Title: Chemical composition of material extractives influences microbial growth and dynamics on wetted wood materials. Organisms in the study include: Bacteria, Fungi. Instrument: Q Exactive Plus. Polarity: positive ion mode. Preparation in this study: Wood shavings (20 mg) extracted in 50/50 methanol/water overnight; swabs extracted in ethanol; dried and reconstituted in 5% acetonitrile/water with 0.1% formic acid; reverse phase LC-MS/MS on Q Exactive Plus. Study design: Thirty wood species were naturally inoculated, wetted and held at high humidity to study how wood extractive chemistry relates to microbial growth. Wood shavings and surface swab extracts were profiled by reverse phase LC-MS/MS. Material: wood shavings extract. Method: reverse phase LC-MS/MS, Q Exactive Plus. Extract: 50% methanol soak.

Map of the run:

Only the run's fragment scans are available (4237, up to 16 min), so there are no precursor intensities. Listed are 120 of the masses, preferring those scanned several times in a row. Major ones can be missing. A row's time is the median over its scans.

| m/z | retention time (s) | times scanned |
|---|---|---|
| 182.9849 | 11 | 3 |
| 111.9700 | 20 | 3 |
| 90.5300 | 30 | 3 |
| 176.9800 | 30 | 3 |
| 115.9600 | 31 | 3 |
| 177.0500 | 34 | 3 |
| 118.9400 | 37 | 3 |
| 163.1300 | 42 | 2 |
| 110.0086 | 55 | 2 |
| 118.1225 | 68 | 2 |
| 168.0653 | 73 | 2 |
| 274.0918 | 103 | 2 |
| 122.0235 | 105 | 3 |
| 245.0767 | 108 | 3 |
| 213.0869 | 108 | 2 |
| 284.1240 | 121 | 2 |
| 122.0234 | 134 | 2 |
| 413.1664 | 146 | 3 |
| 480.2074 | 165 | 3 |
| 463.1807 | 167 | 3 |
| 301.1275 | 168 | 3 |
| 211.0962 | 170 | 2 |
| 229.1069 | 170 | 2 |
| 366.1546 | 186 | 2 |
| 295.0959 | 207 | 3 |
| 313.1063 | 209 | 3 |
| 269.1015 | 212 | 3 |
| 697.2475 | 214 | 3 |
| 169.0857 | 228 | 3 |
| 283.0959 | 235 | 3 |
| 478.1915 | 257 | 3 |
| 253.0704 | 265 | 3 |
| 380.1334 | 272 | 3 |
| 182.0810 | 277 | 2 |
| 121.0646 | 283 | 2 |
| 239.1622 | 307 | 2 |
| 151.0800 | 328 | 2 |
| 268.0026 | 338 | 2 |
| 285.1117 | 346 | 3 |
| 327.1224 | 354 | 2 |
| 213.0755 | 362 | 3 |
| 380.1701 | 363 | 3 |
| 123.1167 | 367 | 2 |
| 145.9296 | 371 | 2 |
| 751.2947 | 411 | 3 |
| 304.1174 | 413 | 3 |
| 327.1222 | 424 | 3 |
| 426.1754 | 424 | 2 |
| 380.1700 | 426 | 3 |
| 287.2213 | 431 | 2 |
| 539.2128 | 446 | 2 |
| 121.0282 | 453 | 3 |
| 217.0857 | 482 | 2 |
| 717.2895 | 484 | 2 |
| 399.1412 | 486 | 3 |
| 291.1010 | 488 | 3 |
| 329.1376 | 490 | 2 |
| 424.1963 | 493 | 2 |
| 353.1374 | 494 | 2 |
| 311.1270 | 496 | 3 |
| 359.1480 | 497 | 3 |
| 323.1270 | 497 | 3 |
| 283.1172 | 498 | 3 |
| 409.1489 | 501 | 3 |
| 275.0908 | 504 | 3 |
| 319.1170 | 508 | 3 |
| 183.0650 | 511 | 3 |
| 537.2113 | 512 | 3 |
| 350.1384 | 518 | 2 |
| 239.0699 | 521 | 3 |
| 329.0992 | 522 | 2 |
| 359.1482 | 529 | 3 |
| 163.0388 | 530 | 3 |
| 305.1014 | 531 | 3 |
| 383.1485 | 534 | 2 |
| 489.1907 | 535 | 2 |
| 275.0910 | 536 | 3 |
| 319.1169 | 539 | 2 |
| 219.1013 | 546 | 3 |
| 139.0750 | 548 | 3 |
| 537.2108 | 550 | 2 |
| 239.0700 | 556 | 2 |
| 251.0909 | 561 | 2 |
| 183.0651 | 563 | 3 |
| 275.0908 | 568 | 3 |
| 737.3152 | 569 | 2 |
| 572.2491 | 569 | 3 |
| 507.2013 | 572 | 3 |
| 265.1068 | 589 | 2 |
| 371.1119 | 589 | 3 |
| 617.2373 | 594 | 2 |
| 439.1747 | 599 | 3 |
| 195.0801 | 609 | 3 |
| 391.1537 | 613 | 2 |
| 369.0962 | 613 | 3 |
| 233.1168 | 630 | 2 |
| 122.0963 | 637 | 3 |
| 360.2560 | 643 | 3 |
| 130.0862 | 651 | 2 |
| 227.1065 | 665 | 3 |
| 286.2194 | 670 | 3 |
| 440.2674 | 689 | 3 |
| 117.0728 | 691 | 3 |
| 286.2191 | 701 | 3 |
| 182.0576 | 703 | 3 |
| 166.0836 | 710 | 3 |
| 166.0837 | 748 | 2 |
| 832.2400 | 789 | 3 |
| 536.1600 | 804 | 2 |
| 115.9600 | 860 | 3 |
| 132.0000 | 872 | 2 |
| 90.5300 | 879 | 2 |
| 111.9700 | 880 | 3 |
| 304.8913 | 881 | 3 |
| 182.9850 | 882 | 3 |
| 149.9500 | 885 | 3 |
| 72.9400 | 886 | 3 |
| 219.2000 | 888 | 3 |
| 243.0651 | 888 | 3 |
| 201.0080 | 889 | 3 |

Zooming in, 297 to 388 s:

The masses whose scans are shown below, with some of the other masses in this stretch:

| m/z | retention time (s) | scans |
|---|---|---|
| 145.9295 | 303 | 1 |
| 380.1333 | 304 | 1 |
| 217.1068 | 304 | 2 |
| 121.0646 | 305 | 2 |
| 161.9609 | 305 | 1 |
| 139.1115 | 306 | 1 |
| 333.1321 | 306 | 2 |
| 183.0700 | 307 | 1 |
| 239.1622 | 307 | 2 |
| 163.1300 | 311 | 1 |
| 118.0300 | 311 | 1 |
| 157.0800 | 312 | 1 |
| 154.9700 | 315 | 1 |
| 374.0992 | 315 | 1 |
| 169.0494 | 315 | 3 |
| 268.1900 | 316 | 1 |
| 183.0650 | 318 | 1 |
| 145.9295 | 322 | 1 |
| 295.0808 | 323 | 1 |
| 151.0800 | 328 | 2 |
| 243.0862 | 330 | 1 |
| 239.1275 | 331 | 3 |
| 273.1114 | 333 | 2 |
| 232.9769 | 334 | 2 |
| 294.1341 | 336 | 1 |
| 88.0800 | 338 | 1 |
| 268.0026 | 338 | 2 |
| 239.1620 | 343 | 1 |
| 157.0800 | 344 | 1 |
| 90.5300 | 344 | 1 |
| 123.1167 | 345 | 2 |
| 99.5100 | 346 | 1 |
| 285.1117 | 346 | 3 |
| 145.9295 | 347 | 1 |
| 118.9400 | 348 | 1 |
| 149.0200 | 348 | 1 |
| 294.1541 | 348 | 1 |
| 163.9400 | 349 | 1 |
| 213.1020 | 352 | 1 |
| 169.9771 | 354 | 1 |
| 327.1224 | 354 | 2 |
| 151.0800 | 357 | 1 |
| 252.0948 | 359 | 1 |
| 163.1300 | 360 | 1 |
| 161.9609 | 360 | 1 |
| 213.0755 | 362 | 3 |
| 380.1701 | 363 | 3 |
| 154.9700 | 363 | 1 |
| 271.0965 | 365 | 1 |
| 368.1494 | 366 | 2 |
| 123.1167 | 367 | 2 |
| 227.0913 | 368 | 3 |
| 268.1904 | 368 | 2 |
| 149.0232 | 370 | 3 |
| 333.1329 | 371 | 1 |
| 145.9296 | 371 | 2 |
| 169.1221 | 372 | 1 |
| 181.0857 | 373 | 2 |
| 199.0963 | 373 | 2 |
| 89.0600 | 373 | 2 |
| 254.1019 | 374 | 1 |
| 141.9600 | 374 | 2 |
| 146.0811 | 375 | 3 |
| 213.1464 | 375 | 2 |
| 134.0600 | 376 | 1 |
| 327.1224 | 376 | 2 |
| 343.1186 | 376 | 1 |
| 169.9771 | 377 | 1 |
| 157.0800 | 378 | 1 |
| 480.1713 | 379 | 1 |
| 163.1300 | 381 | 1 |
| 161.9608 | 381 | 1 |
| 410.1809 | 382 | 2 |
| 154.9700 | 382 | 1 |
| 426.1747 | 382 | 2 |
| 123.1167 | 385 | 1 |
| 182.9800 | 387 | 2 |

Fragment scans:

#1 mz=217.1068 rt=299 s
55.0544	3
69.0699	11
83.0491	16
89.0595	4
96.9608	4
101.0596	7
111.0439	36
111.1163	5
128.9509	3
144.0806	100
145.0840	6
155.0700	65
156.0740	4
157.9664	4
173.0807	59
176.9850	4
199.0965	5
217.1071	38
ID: Ion formula probably C10H17O5+. Estimated probability 0.61.

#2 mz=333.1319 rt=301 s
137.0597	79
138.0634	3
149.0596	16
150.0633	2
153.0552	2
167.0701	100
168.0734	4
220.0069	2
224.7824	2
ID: The ion is C18H21O6+. Estimated probability 1.00.

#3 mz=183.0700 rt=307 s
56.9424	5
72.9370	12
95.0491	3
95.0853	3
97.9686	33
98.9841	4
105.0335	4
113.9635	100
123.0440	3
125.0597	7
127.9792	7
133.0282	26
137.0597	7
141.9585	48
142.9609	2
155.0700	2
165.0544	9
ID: Likely iron adduct ion: FeC8H17N+. Estimated probability 0.60.

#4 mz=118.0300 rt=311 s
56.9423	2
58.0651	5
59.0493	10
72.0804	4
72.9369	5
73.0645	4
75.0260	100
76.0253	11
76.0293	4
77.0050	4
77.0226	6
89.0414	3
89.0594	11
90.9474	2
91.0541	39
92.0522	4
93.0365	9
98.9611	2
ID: Ion formula probably C4H8NOS+. Estimated probability 0.84.

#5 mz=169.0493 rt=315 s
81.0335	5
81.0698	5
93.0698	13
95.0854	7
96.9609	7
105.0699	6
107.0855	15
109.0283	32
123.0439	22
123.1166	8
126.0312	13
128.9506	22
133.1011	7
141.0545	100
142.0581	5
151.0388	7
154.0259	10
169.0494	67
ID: Ion C8H9O4+, likely [M+H]+ of C8H8O4; structure open. Estimated probability 0.99.
Possible structures for C8H8O4 [M+H]+ (probability):
2,6-Dimethoxyquinone, COC1=CC(=O)C=C(OC)C1=O: 16%
2,5-Dimethoxy-1,4-benzoquinone, COC1=CC(=O)C(OC)=CC1=O: 10%
4,5-dimethoxycyclohexa-3,5-diene-1,2-dione, COC1=CC(=O)C(=O)C=C1OC: 4%
3,5-dimethoxycyclohexa-3,5-diene-1,2-dione, COC1=CC(=O)C(=O)C(OC)=C1: 4%
none of these: 66%

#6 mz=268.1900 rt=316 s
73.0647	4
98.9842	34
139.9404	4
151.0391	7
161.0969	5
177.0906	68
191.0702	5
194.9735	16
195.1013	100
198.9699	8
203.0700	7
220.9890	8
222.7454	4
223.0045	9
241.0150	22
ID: The ion is C15H26NO3+. Some main peaks are unassigned, so the spectrum may be mixed.

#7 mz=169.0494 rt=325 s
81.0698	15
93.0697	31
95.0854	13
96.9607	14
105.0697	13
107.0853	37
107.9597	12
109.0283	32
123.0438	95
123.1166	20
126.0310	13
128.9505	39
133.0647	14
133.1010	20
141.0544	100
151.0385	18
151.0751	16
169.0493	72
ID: Ion C8H9O4+, likely [M+H]+ of C8H8O4; structure open. Estimated probability 0.98.
Possible structures for C8H8O4 [M+H]+ (probability):
2,6-Dimethoxyquinone, COC1=CC(=O)C=C(OC)C1=O: 16%
2,5-Dimethoxy-1,4-benzoquinone, COC1=CC(=O)C(OC)=CC1=O: 10%
4,5-dimethoxycyclohexa-3,5-diene-1,2-dione, COC1=CC(=O)C(=O)C=C1OC: 4%
3,5-dimethoxycyclohexa-3,5-diene-1,2-dione, COC1=CC(=O)C(=O)C(OC)=C1: 4%
none of these: 66%

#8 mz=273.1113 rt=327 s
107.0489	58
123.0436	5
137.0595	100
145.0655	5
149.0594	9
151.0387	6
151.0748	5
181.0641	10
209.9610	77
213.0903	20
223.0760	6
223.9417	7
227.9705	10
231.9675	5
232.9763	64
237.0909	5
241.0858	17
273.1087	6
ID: The ion is C16H17O4+. Estimated probability 1.00.

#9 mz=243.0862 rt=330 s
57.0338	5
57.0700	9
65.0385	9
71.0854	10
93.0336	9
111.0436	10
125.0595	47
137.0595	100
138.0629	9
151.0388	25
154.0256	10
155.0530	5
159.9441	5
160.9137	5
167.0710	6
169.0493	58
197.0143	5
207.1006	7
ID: Ion C11H15O6+, likely [M+H]+ of C11H14O6; structure open. Estimated probability 0.99.
Possible structures for C11H14O6 [M+H]+ (probability):
2,3-dihydroxypropyl 4-hydroxy-3-methoxybenzoate, COc1cc(C(=O)OCC(O)CO)ccc1O (in silico): 13%
4-(2,3-dihydroxypropoxy)-3-methoxybenzoic acid, COc1cc(C(=O)O)ccc1OCC(O)CO: 10%
COc1cc(C(=O)OC(CO)CO)ccc1O (in silico): 6%
4-(1,3-dihydroxypropan-2-yloxy)-3-methoxybenzoic acid, COc1cc(C(=O)O)ccc1OC(CO)CO: 3%
none of these: 68%

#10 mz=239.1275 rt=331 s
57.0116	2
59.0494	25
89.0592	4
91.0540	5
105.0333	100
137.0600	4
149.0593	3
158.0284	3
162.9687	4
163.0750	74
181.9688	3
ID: Ion C13H19O4+, likely [M+H]+ of C13H18O4; structure open. Estimated probability 0.98.
Possible structures for C13H18O4 [M+H]+ (probability):
2-[2-(2-methoxyethoxy)ethoxy]-1-phenylethanone, COCCOCCOCC(=O)c1ccccc1: 14%
1-(2-hydroxypropoxy)propan-2-yl benzoate, CC(O)COCC(C)OC(=O)c1ccccc1: 9%
none of these: 77%

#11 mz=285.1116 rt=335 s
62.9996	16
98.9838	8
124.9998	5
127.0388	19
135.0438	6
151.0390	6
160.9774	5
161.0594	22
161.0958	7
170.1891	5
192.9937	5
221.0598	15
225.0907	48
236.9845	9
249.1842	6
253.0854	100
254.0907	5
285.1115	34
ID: The ion is C17H17O4+. Estimated probability 1.00.

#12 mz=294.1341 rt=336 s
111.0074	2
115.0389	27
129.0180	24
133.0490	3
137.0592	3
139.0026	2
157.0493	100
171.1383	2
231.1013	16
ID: The ion is C15H20NO5+. Estimated probability 0.97.

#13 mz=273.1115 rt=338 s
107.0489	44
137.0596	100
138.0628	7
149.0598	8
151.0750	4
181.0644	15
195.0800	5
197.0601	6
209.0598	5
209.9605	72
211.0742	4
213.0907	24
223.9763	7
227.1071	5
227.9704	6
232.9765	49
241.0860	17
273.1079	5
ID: The ion is C16H17O4+. Estimated probability 1.00.

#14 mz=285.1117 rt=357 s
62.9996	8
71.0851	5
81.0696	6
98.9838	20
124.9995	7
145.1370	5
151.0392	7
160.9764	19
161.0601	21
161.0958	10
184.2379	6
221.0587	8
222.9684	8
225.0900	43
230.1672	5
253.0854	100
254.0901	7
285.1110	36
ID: The ion is C17H17O4+. Estimated probability 1.00.

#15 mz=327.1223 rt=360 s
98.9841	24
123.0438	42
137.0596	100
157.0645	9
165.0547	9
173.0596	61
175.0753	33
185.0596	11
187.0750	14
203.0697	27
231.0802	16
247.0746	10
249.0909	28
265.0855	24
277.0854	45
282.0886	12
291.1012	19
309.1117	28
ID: The ion is C19H19O5+. Estimated probability 0.98.

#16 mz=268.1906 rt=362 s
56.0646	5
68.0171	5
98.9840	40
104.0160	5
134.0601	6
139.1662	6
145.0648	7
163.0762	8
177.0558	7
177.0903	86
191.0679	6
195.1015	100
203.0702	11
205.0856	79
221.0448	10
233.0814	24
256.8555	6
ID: The ion is C15H26NO3+. Some main peaks are unassigned, so the spectrum may be mixed.

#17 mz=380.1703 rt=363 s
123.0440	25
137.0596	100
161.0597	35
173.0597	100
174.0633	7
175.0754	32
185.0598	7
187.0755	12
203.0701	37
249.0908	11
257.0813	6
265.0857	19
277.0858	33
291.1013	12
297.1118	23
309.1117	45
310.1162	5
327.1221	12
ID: Ion C19H26NO7+, likely [M+NH4]+ of C19H22O7; structure open. Estimated probability 1.00.

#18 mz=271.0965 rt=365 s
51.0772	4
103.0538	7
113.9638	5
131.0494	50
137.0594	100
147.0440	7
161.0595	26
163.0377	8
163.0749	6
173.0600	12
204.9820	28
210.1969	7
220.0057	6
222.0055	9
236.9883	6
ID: Ion C16H15O4+, likely [M+H]+ of C16H14O4; structure open. Estimated probability 0.75.

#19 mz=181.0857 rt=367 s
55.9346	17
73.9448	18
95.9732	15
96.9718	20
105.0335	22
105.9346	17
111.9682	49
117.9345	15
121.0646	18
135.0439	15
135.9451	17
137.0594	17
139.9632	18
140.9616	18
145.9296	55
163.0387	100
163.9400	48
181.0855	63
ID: Ion C10H13O3+, likely [M+H]+ of C10H12O3; structure open. Some main peaks are unassigned, so the spectrum may be mixed.

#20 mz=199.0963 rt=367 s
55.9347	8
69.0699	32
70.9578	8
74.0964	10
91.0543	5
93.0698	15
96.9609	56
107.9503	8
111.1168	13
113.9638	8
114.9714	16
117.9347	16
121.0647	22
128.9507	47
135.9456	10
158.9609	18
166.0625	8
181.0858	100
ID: Ion C10H15O4+, likely [M+H]+ of C10H14O4; structure open. Estimated probability 0.98. Class: Phenols.

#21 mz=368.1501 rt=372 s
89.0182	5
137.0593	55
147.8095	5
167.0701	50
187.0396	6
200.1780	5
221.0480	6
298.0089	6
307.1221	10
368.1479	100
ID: The ion is C21H22NO5+. Another ion of the same compound would help confirm this. Estimated probability 0.92.

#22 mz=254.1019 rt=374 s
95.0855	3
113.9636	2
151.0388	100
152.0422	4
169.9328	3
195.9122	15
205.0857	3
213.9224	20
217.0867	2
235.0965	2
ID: The ion is C12H16NO5+. Estimated probability 0.96.

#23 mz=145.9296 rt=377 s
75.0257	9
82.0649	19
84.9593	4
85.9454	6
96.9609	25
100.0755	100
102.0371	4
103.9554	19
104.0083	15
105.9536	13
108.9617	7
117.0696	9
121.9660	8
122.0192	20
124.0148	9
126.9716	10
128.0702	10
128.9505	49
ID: Likely iron adduct ion: FeC2H2O4+. Estimated probability 0.97.

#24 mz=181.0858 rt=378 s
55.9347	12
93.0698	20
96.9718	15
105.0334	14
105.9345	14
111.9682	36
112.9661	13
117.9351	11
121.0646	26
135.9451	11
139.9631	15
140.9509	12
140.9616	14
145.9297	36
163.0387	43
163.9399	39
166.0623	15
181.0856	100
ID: Ion C10H13O3+, likely [M+H]+ of C10H12O3; structure open. Some main peaks are unassigned, so the spectrum may be mixed.

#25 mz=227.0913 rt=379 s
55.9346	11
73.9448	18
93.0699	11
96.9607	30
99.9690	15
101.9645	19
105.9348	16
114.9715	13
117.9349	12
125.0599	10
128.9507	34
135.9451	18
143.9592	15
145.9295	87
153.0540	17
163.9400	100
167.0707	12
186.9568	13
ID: Ion C11H15O5+, likely [M+H]+ of C11H14O5; structure open. Some main peaks are unassigned, so the spectrum may be mixed.

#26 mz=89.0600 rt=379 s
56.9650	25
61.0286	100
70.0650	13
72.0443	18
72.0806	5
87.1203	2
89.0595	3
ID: Neutral losses: C2H4 to 61.0286. Low-mass fragments fit 61.0286 C2H5O2+.

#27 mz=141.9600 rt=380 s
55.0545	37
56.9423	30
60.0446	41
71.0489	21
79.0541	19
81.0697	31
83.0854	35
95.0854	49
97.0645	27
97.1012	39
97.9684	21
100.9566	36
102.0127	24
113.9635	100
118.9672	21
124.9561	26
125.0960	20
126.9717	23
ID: Unassigned.

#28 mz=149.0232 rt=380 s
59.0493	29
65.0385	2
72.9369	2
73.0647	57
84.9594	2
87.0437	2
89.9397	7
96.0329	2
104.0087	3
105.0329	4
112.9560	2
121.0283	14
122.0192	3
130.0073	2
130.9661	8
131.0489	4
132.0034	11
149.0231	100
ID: Ion formula probably C8H5O3+. A better scan would help confirm this.

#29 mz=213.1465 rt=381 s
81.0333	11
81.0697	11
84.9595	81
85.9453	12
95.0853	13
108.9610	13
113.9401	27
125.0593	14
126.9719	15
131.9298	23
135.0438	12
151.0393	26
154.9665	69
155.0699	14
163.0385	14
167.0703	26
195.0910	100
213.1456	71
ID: Ion formula probably C10H22NaO3+. Another ion of the same compound would help confirm this. Some main peaks are unassigned, so the spectrum may be mixed.

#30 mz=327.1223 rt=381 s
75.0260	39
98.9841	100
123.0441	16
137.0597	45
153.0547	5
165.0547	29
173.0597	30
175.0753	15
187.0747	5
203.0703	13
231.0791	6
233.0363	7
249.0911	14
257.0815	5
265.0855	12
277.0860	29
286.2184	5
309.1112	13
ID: The ion is C19H19O5+. Estimated probability 0.98.

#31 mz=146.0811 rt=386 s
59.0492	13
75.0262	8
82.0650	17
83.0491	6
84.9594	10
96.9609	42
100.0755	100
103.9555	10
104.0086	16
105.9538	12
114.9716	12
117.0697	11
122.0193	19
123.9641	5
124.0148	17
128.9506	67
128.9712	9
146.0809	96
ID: Ion C6H12NO3+, likely [M+H]+ of C6H11NO3; structure open.

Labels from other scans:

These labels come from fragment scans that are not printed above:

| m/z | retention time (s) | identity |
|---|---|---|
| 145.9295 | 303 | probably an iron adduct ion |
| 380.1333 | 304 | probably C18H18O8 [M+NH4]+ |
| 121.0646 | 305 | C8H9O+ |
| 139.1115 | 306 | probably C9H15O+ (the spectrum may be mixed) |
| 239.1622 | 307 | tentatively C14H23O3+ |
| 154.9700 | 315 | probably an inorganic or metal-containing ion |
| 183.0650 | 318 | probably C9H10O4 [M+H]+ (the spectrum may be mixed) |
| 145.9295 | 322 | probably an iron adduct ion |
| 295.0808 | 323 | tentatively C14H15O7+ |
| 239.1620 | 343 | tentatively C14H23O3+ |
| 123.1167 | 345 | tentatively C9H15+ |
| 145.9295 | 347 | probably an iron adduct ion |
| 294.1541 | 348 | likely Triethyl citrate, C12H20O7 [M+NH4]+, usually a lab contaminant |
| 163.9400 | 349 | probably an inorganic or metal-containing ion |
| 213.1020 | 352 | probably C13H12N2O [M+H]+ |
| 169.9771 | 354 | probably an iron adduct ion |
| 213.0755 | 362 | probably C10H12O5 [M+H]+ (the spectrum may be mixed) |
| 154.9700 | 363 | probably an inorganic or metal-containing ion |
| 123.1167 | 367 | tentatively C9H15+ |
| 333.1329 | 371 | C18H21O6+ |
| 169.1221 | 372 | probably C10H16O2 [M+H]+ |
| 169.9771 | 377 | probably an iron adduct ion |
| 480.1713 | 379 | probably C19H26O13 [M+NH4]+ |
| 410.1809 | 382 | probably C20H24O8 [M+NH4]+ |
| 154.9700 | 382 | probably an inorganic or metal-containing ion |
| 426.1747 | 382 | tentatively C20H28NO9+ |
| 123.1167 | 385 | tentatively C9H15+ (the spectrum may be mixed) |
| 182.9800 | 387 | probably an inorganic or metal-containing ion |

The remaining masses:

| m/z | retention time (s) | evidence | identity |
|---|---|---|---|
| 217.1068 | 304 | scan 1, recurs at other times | tentatively C10H17O5+ (perhaps background, or a peak's tail) |
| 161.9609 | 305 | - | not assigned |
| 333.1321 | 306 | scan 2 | C18H21O6+ |
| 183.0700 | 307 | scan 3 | probably an iron adduct ion |
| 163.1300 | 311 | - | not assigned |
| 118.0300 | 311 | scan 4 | tentatively C4H8NOS+ |
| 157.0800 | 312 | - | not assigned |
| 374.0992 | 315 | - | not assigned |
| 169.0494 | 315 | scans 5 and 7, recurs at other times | probably C8H8O4 [M+H]+ (perhaps background, or a peak's tail) |
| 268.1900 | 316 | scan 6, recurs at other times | probably C15H26NO3+ (the spectrum may be mixed) (perhaps background, or a peak's tail) |
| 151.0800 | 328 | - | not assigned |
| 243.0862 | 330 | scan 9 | probably C11H14O6 [M+H]+ |
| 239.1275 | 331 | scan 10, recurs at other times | probably C13H18O4 [M+H]+ (perhaps background, or a peak's tail) |
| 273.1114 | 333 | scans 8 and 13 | C16H17O4+ |
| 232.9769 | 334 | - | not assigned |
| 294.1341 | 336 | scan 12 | C15H20NO5+ |
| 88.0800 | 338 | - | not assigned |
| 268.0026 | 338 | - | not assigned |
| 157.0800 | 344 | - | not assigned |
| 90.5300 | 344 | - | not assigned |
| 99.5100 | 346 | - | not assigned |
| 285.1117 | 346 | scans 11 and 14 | C17H17O4+ |
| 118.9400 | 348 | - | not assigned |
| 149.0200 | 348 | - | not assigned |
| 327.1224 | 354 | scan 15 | C19H19O5+ |
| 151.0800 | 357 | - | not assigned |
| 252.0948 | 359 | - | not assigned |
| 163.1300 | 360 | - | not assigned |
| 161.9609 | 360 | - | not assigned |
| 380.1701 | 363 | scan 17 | probably C19H22O7 [M+NH4]+ |
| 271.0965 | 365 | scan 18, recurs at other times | probably C16H14O4 [M+H]+ (perhaps background, or a peak's tail) |
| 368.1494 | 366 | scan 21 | probably C21H22NO5+ |
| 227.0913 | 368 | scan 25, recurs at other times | probably C11H14O5 [M+H]+ (the spectrum may be mixed) (perhaps background, or a peak's tail) |
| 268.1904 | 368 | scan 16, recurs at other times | probably C15H26NO3+ (the spectrum may be mixed) (perhaps background, or a peak's tail) |
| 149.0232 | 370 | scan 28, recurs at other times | tentatively C8H5O3+ (perhaps background, or a peak's tail) |
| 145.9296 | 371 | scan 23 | probably an iron adduct ion |
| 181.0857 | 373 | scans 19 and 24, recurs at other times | probably C10H12O3 [M+H]+ (the spectrum may be mixed) (perhaps background, or a peak's tail) |
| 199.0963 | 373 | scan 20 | probably C10H14O4 [M+H]+ |
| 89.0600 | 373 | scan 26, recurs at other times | not assigned (perhaps background, or a peak's tail) |
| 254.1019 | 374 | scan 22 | C12H16NO5+ |
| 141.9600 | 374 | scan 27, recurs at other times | not assigned (perhaps background, or a peak's tail) |
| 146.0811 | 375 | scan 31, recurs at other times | probably C6H11NO3 [M+H]+ (perhaps background, or a peak's tail) |
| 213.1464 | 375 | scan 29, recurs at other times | tentatively C10H22NaO3+ (the spectrum may be mixed) (perhaps background, or a peak's tail) |
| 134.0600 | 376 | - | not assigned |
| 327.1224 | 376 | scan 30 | C19H19O5+ |
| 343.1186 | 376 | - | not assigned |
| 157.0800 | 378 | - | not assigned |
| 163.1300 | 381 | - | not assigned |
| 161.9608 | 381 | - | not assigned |